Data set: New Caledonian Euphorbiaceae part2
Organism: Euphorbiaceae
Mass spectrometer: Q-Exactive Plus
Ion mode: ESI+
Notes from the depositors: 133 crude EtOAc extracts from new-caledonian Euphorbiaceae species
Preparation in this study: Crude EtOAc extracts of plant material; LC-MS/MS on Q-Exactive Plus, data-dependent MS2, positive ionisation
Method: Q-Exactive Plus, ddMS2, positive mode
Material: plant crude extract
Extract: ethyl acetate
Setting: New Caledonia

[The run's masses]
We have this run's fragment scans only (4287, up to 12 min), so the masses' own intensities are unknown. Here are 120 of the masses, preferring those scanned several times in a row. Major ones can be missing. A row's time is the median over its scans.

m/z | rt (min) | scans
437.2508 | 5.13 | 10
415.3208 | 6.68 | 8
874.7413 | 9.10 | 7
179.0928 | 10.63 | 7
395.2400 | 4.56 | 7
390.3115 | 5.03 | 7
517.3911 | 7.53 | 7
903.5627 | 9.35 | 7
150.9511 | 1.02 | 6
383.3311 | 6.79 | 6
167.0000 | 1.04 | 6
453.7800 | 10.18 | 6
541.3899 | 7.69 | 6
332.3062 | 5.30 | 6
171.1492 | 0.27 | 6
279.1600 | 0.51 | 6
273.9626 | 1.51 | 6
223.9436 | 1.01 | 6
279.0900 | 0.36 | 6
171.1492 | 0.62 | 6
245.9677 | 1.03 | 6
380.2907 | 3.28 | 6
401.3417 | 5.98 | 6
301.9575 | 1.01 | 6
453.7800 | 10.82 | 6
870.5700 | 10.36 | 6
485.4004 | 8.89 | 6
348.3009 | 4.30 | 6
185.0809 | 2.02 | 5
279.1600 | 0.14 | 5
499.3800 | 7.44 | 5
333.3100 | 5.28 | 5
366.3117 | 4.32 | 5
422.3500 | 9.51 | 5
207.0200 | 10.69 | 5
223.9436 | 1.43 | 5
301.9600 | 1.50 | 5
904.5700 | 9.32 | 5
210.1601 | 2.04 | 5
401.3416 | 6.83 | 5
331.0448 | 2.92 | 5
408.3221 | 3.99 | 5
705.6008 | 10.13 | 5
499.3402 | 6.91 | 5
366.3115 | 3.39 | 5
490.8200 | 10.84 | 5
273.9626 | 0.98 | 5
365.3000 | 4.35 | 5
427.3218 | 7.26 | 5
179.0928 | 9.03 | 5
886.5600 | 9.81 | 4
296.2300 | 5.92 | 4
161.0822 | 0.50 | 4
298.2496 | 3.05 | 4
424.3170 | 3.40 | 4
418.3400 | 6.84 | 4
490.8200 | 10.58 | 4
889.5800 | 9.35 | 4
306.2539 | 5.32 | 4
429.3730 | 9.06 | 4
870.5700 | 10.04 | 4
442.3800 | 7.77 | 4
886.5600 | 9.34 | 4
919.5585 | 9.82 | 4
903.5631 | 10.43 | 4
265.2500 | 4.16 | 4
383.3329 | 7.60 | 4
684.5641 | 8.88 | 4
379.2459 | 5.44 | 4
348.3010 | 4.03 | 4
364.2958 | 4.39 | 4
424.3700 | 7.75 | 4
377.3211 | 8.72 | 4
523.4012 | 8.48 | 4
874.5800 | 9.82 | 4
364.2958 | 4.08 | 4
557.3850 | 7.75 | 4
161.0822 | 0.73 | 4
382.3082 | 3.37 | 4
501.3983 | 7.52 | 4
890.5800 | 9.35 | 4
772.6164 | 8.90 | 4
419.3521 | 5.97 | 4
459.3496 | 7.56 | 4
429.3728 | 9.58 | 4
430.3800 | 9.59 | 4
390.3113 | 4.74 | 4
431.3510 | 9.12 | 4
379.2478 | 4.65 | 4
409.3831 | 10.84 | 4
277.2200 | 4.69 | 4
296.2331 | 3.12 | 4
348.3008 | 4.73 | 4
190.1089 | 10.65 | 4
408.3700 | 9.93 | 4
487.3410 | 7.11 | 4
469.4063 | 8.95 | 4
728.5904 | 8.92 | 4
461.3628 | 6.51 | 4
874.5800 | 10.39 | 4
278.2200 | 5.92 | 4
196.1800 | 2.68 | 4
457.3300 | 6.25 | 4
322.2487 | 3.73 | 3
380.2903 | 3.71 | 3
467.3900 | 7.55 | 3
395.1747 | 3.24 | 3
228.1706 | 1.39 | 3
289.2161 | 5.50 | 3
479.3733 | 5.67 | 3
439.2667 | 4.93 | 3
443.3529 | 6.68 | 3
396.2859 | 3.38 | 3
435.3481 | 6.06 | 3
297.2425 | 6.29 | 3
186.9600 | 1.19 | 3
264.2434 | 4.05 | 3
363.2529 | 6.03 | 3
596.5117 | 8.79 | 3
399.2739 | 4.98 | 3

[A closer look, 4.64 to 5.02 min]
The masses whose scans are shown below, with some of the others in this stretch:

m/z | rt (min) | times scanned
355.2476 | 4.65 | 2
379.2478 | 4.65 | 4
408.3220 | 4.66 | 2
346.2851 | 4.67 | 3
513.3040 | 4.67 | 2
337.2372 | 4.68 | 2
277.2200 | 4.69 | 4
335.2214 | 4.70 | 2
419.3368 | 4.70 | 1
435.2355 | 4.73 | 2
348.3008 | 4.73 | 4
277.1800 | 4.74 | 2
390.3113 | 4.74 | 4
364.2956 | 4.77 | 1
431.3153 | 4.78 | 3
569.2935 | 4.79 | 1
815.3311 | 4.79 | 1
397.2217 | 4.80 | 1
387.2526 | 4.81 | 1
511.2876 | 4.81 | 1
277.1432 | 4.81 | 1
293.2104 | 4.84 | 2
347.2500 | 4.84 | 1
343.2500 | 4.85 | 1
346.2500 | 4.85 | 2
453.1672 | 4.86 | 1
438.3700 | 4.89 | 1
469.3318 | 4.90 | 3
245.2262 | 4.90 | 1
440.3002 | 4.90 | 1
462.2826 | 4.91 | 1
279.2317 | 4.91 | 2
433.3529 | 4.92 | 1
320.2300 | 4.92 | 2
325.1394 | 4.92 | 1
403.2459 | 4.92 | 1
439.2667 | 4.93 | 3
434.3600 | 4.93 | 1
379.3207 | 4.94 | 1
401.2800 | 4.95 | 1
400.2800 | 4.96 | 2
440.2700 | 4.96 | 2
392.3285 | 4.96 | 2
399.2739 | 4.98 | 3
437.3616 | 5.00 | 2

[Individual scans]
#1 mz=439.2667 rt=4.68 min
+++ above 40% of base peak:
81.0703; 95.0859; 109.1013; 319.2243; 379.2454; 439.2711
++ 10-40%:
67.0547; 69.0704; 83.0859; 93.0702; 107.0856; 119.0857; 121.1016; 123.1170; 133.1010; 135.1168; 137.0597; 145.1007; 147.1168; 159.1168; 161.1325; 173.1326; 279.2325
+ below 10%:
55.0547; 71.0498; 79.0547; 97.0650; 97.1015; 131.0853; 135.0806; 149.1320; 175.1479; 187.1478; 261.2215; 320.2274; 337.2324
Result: By mass alone: 173.1326 C13H17+, 135.0806 C9H11O+, 131.0853 C10H11+, 119.0857 C9H11+, 109.1013 C8H13+, 107.0856 C8H11+, 97.1015 C7H13+, 97.0650 C6H9O+, 95.0859 C7H11+, 93.0702 C7H9+, 83.0859 C6H11+, 81.0703 C6H9+, 79.0547 C6H7+, 71.0498 C4H7O+, 69.0704 C5H9+, 67.0547 C5H7+, 55.0547 C4H7+. Formula: undetermined. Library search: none.

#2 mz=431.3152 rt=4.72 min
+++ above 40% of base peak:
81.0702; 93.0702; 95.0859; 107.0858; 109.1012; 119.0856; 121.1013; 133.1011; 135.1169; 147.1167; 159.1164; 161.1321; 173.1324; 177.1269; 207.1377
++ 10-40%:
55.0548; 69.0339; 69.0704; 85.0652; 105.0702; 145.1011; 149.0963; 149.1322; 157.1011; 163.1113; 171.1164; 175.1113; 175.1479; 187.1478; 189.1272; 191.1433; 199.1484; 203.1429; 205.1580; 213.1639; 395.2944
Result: By mass alone: 173.1324 C13H17+, 157.1011 C12H13+, 149.0963 C10H13O+, 119.0856 C9H11+, 109.1012 C8H13+, 107.0858 C8H11+, 105.0702 C8H9+, 95.0859 C7H11+, 93.0702 C7H9+, 85.0652 C5H9O+, 81.0702 C6H9+, 69.0704 C5H9+, 69.0339 C4H5O+, 55.0548 C4H7+. Formula: undetermined. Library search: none.

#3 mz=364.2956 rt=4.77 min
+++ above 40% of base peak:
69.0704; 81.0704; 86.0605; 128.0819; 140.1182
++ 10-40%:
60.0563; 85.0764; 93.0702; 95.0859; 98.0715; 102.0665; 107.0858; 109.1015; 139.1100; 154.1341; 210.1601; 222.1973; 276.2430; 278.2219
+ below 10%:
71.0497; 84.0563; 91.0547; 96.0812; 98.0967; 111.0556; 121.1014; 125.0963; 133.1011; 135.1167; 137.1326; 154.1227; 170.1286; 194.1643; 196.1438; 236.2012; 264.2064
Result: By mass alone: 170.1286 C8H16N3O+, 154.1341 C8H16N3+, 140.1182 C7H14N3+, 137.1326 C10H17+, 128.0819 C5H10N3O+, 125.0963 C8H13O+, 111.0556 C5H7N2O+, 109.1015 C8H13+, 107.0858 C8H11+, 102.0665 C3H8N3O+, 98.0967 C6H12N+, 98.0715 C4H8N3+, 96.0812 C6H10N+, 95.0859 C7H11+, 93.0702 C7H9+, 91.0547 C7H7+, 86.0605 C4H8NO+, 85.0764 C4H9N2+, 81.0704 C6H9+, 71.0497 C4H7O+, 69.0704 C5H9+. Formula: undetermined. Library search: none.

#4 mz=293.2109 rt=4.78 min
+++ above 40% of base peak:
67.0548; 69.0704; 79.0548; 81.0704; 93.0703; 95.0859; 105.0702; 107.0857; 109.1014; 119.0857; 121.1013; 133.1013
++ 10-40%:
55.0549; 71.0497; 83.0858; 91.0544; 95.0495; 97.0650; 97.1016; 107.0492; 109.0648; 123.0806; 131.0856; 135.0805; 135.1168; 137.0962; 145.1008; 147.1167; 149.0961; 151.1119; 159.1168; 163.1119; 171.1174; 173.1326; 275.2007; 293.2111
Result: FA 18:3;O2, C18H30O4, [M+H-H2O]+ (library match). Only the carbons, unsaturation and extra oxygens of the chain are known. Class: fatty acid.
Peaks: 293.2111 = precursor; 275.2007 = C18H27O2+ (loss of H2O); 163.1119 = C11H15O+ (loss of C7H14O2); 151.1119 = C10H15O+ (loss of C8H14O2); 149.0961 = C10H13O+ (loss of C8H16O2); 137.0962 = C9H13O+ (loss of C9H16O2); 135.0805 = C9H11O+ (loss of C9H18O2); 131.0856 = C10H11+ (loss of C8H18O3); 123.0806 = C8H11O+ (loss of C10H18O2); 119.0857 = C9H11+ (loss of C9H18O3); 109.1014 = C8H13+ (loss of C10H16O3); 109.0648 = C7H9O+ (loss of C11H20O2); 107.0857 = C8H11+ (loss of C10H18O3); 107.0492 = C7H7O+ (loss of C11H22O2); 105.0702 = C8H9+ (loss of C10H20O3); 97.1016 = C7H13+ (loss of C11H16O3); 97.0650 = C6H9O+ (loss of C12H20O2); 95.0859 = C7H11+ (loss of C11H18O3); 95.0495 = C6H7O+ (loss of C12H22O2); 93.0703 = C7H9+; 91.0544 = C7H7+; 83.0858 = C6H11+; 81.0704 = C6H9+; 79.0548 = C6H7+; 71.0497 = C4H7O+; 69.0704 = C5H9+; 67.0548 = C5H7+; 55.0549 = C4H7+

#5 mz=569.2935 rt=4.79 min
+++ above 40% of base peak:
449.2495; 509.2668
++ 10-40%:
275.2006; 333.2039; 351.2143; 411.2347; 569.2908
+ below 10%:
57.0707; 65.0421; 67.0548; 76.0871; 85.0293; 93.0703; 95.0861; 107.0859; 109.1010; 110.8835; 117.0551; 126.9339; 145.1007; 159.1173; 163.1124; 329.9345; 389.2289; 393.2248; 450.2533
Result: By mass alone: 163.1124 C11H15O+, 117.0551 C5H9O3+, 109.1010 C8H13+, 107.0859 C8H11+, 95.0861 C7H11+, 93.0703 C7H9+. Formula: undetermined. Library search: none.

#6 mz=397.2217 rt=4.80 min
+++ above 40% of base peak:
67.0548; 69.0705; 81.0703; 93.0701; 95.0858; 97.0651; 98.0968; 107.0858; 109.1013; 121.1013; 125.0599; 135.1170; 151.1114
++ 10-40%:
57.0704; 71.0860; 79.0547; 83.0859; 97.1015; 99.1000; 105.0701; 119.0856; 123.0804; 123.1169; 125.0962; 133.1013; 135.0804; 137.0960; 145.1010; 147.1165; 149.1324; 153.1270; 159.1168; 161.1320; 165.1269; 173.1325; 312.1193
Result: By mass alone: 173.1325 C13H17+, 125.0962 C8H13O+, 125.0599 C7H9O2+, 123.0804 C8H11O+, 119.0856 C9H11+, 109.1013 C8H13+, 107.0858 C8H11+, 105.0701 C8H9+, 98.0968 C6H12N+, 97.1015 C7H13+, 97.0651 C6H9O+, 95.0858 C7H11+, 93.0701 C7H9+, 83.0859 C6H11+, 81.0703 C6H9+, 79.0547 C6H7+, 71.0860 C5H11+, 69.0705 C5H9+, 67.0548 C5H7+, 57.0704 C4H9+. Formula: undetermined. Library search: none.

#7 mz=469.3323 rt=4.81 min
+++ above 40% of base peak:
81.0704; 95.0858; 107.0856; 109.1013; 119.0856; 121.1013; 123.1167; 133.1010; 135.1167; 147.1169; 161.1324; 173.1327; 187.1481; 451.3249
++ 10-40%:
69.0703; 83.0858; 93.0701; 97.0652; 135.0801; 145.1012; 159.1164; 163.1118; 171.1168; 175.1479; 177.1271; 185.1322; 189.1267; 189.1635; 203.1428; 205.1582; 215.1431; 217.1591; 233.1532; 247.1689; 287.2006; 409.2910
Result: C30H44O4, [M+H]+: CC1(C(=O)O)CCC2(C)CCC3(C)C(=C2C1)CC(=O)C1C2(C)CCC(=O)C(C)(C)C2CCC13C or an isomer (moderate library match).
Peaks: 217.1591 = C15H21O+; 215.1431 = C15H19O+; 189.1635 = C14H21+; 187.1481 = C14H19+; 177.1271 = C12H17O+; 175.1479 = C13H19+; 173.1327 = C13H17+; 171.1168 = C13H15+; 163.1118 = C11H15O+; 135.0801 = C9H11O+; 119.0856 = C9H11+; 109.1013 = C8H13+; 107.0856 = C8H11+; 95.0858 = C7H11+; 93.0701 = C7H9+; 81.0704 = C6H9+; 69.0703 = C5H9+

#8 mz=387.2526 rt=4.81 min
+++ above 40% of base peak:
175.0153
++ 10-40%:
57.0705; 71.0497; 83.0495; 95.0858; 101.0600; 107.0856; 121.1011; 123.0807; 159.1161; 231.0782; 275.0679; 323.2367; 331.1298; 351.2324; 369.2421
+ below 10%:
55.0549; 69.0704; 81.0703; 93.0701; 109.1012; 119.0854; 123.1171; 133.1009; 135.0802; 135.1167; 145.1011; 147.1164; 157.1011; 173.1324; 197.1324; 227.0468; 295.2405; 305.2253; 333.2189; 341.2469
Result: By mass alone: 157.1011 C12H13+, 123.0807 C8H11O+, 119.0854 C9H11+, 109.1012 C8H13+, 107.0856 C8H11+, 101.0600 C5H9O2+, 95.0858 C7H11+, 93.0701 C7H9+, 83.0495 C5H7O+, 81.0703 C6H9+, 71.0497 C4H7O+, 69.0704 C5H9+, 57.0705 C4H9+. Formula: undetermined. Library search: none.

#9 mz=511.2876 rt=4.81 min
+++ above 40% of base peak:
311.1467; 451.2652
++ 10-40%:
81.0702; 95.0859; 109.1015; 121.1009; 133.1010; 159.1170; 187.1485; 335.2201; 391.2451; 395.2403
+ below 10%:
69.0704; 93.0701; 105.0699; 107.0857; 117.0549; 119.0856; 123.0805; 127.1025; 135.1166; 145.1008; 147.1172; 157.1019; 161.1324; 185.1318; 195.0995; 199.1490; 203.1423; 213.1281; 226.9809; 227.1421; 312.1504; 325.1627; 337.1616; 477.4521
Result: By mass alone: 119.0856 C9H11+, 109.1015 C8H13+, 107.0857 C8H11+, 105.0699 C8H9+, 95.0859 C7H11+, 93.0701 C7H9+, 81.0702 C6H9+, 69.0704 C5H9+. Formula: undetermined. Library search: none.

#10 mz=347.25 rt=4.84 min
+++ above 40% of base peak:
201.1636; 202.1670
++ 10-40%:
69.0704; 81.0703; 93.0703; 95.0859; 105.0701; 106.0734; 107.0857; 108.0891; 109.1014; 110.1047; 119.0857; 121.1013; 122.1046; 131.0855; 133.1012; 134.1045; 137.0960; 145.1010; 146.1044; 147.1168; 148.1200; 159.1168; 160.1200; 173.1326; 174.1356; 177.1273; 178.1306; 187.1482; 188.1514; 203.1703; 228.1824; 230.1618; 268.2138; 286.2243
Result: By mass alone: 173.1326 C13H17+, 131.0855 C10H11+, 119.0857 C9H11+, 109.1014 C8H13+, 107.0857 C8H11+, 105.0701 C8H9+, 95.0859 C7H11+, 93.0703 C7H9+, 81.0703 C6H9+, 69.0704 C5H9+. Formula: undetermined. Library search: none.

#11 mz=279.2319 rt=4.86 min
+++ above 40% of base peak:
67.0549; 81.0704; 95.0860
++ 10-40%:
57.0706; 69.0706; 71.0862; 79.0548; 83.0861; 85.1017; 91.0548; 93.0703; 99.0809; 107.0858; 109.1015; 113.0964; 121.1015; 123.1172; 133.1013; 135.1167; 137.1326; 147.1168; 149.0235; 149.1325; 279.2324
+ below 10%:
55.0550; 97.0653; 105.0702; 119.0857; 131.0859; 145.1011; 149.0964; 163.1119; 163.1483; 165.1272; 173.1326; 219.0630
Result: Lipid FA 18:2;O (C18H32O3, [M+H-H2O]+), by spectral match. Class: fatty acid.
Peaks: 279.2324 = precursor; 165.1272 = C11H17O+ (loss of C7H14O); 163.1483 = C12H19+ (loss of C6H12O2); 163.1119 = C11H15O+ (loss of C7H16O); 149.0964 = C10H13O+ (loss of C8H18O); 137.1326 = C10H17+ (loss of C8H14O2); 131.0859 = C10H11+; 119.0857 = C9H11+ (loss of C9H20O2); 113.0964 = C7H13O+ (loss of C11H18O); 109.1015 = C8H13+ (loss of C10H18O2); 107.0858 = C8H11+ (loss of C10H20O2); 105.0702 = C8H9+ (loss of C10H22O2); 99.0809 = C6H11O+ (loss of C12H20O); 97.0653 = C6H9O+ (loss of C12H22O); 95.0860 = C7H11+ (loss of C11H20O2); 93.0703 = C7H9+ (loss of C11H22O2); 91.0548 = C7H7+ (loss of C11H24O2); 85.1017 = C6H13+ (loss of C12H18O2); 83.0861 = C6H11+ (loss of C12H20O2); 81.0704 = C6H9+ (loss of C12H22O2); 79.0548 = C6H7+; 71.0862 = C5H11+; 69.0706 = C5H9+; 67.0549 = C5H7+; 57.0706 = C4H9+; 55.0550 = C4H7+

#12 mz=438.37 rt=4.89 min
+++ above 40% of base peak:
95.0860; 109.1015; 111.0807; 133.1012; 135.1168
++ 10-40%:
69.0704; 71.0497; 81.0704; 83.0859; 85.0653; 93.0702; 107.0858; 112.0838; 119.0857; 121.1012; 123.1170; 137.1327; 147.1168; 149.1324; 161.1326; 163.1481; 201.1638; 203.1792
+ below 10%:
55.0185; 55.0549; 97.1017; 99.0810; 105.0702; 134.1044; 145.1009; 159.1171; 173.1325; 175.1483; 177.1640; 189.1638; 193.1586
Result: By mass alone: 173.1325 C13H17+, 163.1481 C12H19+, 137.1327 C10H17+, 119.0857 C9H11+, 111.0807 C7H11O+, 109.1015 C8H13+, 107.0858 C8H11+, 105.0702 C8H9+, 99.0810 C6H11O+, 97.1017 C7H13+, 95.0860 C7H11+, 93.0702 C7H9+, 85.0653 C5H9O+, 83.0859 C6H11+, 81.0704 C6H9+, 71.0497 C4H7O+, 69.0704 C5H9+, 55.0549 C4H7+, 55.0185 C3H3O+. Formula: undetermined. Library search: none.

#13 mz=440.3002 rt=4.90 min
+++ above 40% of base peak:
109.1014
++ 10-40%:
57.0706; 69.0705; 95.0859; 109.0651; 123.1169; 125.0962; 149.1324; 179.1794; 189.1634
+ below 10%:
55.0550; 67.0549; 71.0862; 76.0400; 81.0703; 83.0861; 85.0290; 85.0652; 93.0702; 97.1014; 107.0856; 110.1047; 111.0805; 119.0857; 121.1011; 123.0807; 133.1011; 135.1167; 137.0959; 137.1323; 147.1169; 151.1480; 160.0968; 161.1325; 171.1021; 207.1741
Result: By mass alone: 151.1480 C11H19+, 137.1323 C10H17+, 125.0962 C8H13O+, 119.0857 C9H11+, 111.0805 C7H11O+, 109.1014 C8H13+, 109.0651 C7H9O+, 107.0856 C8H11+, 97.1014 C7H13+, 95.0859 C7H11+, 85.0652 C5H9O+, 83.0861 C6H11+, 81.0703 C6H9+, 76.0400 C2H6NO2+, 71.0862 C5H11+, 69.0705 C5H9+, 67.0549 C5H7+, 57.0706 C4H9+, 55.0550 C4H7+. Formula: undetermined. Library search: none.

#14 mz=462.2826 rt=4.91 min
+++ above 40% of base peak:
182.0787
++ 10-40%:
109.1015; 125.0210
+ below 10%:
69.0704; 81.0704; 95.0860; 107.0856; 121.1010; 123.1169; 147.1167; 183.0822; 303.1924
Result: By mass alone: 109.1015 C8H13+. Formula: undetermined. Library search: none.

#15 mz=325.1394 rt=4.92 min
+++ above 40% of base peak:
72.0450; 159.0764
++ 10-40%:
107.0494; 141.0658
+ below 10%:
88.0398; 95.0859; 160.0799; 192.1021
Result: By mass alone: 159.0764 C6H11N2O3+, 141.0658 C6H9N2O2+, 107.0494 C7H7O+, 72.0450 C3H6NO+. Formula: undetermined. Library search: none.

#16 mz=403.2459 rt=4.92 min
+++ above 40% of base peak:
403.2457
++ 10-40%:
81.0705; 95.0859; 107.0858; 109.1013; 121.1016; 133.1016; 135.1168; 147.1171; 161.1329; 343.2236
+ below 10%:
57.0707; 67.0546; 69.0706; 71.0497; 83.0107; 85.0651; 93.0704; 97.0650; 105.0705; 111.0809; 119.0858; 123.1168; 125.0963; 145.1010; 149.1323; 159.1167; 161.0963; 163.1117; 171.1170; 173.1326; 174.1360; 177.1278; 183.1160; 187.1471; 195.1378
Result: Formula C22H36O5, ion [M+Na]+. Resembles 5-(4-acetyloxy-3-hydroxy-2,5,5,8a-tetramethyl-3,4,4a,6,7,8-hexahydronaphthalen-1-yl)-3-methylpentanoic acid (CC(=O)OC1C(O)C(C)=C(CCC(C)CC(=O)O)C2(C)CCCC(C)(C)C12) but not peak for peak; possibly an isomer. Class: Prenol lipids.
Peaks: 403.2457 = precursor; 173.1326 = C13H17+; 171.1170 = C13H15+; 119.0858 = C9H11+; 109.1013 = C8H13+; 107.0858 = C8H11+; 105.0705 = C8H9+; 97.0650 = C6H9O+; 95.0859 = C7H11+; 93.0704 = C7H9+; 85.0651 = C5H9O+; 83.0107 = C2H4NaO2+; 81.0705 = C6H9+; 71.0497 = C4H7O+; 69.0706 = C5H9+; 67.0546 = C5H7+; 57.0707 = C4H9+

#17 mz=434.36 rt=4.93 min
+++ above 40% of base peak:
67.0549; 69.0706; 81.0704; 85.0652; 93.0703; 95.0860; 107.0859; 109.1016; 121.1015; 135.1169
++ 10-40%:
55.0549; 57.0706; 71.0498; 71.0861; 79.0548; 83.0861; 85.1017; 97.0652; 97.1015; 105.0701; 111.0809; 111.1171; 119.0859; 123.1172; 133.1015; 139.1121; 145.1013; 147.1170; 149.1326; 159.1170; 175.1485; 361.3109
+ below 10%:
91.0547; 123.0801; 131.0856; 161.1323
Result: By mass alone: 139.1121 C9H15O+, 131.0856 C10H11+, 119.0859 C9H11+, 111.1171 C8H15+, 111.0809 C7H11O+, 109.1016 C8H13+, 107.0859 C8H11+, 105.0701 C8H9+, 97.1015 C7H13+, 97.0652 C6H9O+, 95.0860 C7H11+, 93.0703 C7H9+, 91.0547 C7H7+, 85.1017 C6H13+, 85.0652 C5H9O+, 83.0861 C6H11+, 81.0704 C6H9+, 79.0548 C6H7+, 71.0861 C5H11+, 71.0498 C4H7O+, 69.0706 C5H9+, 67.0549 C5H7+, 57.0706 C4H9+, 55.0549 C4H7+. Formula: undetermined. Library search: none.

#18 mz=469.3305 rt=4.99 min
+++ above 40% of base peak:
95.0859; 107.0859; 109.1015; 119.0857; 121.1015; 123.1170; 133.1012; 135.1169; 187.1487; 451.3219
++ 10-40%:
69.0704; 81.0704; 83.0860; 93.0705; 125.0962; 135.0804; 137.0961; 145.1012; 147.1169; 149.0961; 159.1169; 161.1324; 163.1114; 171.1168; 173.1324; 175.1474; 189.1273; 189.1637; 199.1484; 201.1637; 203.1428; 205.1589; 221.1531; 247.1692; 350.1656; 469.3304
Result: [M+H]+ of C30H44O4; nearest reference CC1(C(=O)O)CCC2(C)CCC3(C)C(=C2C1)CC(=O)C1C2(C)CCC(=O)C(C)(C)C2CCC13C, or a close isomer.
Peaks: 469.3304 = precursor; 451.3219 = C30H43O3+ (loss of H2O); 199.1484 = C15H19+; 189.1637 = C14H21+; 187.1487 = C14H19+; 173.1324 = C13H17+; 171.1168 = C13H15+; 163.1114 = C11H15O+; 149.0961 = C10H13O+; 137.0961 = C9H13O+; 135.0804 = C9H11O+; 119.0857 = C9H11+; 109.1015 = C8H13+; 107.0859 = C8H11+; 95.0859 = C7H11+; 93.0705 = C7H9+; 81.0704 = C6H9+; 69.0704 = C5H9+

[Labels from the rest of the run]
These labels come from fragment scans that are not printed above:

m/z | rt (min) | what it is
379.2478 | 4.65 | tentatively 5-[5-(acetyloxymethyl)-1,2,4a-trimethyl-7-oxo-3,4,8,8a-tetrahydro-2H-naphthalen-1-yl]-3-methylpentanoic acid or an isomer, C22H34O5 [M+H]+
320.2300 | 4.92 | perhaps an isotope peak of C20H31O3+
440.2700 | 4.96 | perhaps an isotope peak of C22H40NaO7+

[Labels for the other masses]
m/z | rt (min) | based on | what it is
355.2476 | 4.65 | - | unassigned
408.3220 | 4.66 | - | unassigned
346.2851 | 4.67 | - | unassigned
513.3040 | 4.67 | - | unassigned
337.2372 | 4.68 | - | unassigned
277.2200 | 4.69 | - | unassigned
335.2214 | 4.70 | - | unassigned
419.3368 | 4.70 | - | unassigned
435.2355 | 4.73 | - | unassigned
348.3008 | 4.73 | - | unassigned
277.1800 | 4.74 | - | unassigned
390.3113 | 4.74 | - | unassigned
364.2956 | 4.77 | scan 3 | unassigned
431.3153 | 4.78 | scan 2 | unassigned
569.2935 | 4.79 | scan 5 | unassigned
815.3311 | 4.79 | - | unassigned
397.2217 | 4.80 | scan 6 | unassigned
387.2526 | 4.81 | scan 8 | unassigned
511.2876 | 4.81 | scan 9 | unassigned
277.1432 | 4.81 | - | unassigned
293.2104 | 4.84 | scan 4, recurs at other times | putatively FA 18:3;O2, C18H30O4 [M+H-H2O]+ (perhaps background, or a peak's tail)
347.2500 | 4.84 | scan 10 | unassigned
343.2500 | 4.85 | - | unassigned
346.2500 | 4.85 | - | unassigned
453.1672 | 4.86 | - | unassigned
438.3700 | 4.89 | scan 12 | unassigned
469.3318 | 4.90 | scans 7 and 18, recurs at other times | tentatively CC1(C(=O)O)CCC2(C)CCC3(C)C(=C2C1)CC(=O)C1C2(C)CCC(=O)C(C)(C)C2CCC13C or an isomer, C30H44O4 [M+H]+ (perhaps background, or a peak's tail)
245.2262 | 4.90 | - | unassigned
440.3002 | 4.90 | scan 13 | unassigned
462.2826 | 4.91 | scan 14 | unassigned
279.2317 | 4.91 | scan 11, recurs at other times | putatively FA 18:2;O, C18H32O3 [M+H-H2O]+ (perhaps background, or a peak's tail)
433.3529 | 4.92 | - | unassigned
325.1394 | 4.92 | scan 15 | unassigned
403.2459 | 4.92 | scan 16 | tentatively 5-(4-acetyloxy-3-hydroxy-2,5,5,8a-tetramethyl-3,4,4a,6,7,8-hexahydronaphthalen-1-yl)-3-methylpentanoic acid or an isomer, C22H36O5 [M+Na]+
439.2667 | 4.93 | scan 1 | unassigned
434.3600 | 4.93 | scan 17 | unassigned
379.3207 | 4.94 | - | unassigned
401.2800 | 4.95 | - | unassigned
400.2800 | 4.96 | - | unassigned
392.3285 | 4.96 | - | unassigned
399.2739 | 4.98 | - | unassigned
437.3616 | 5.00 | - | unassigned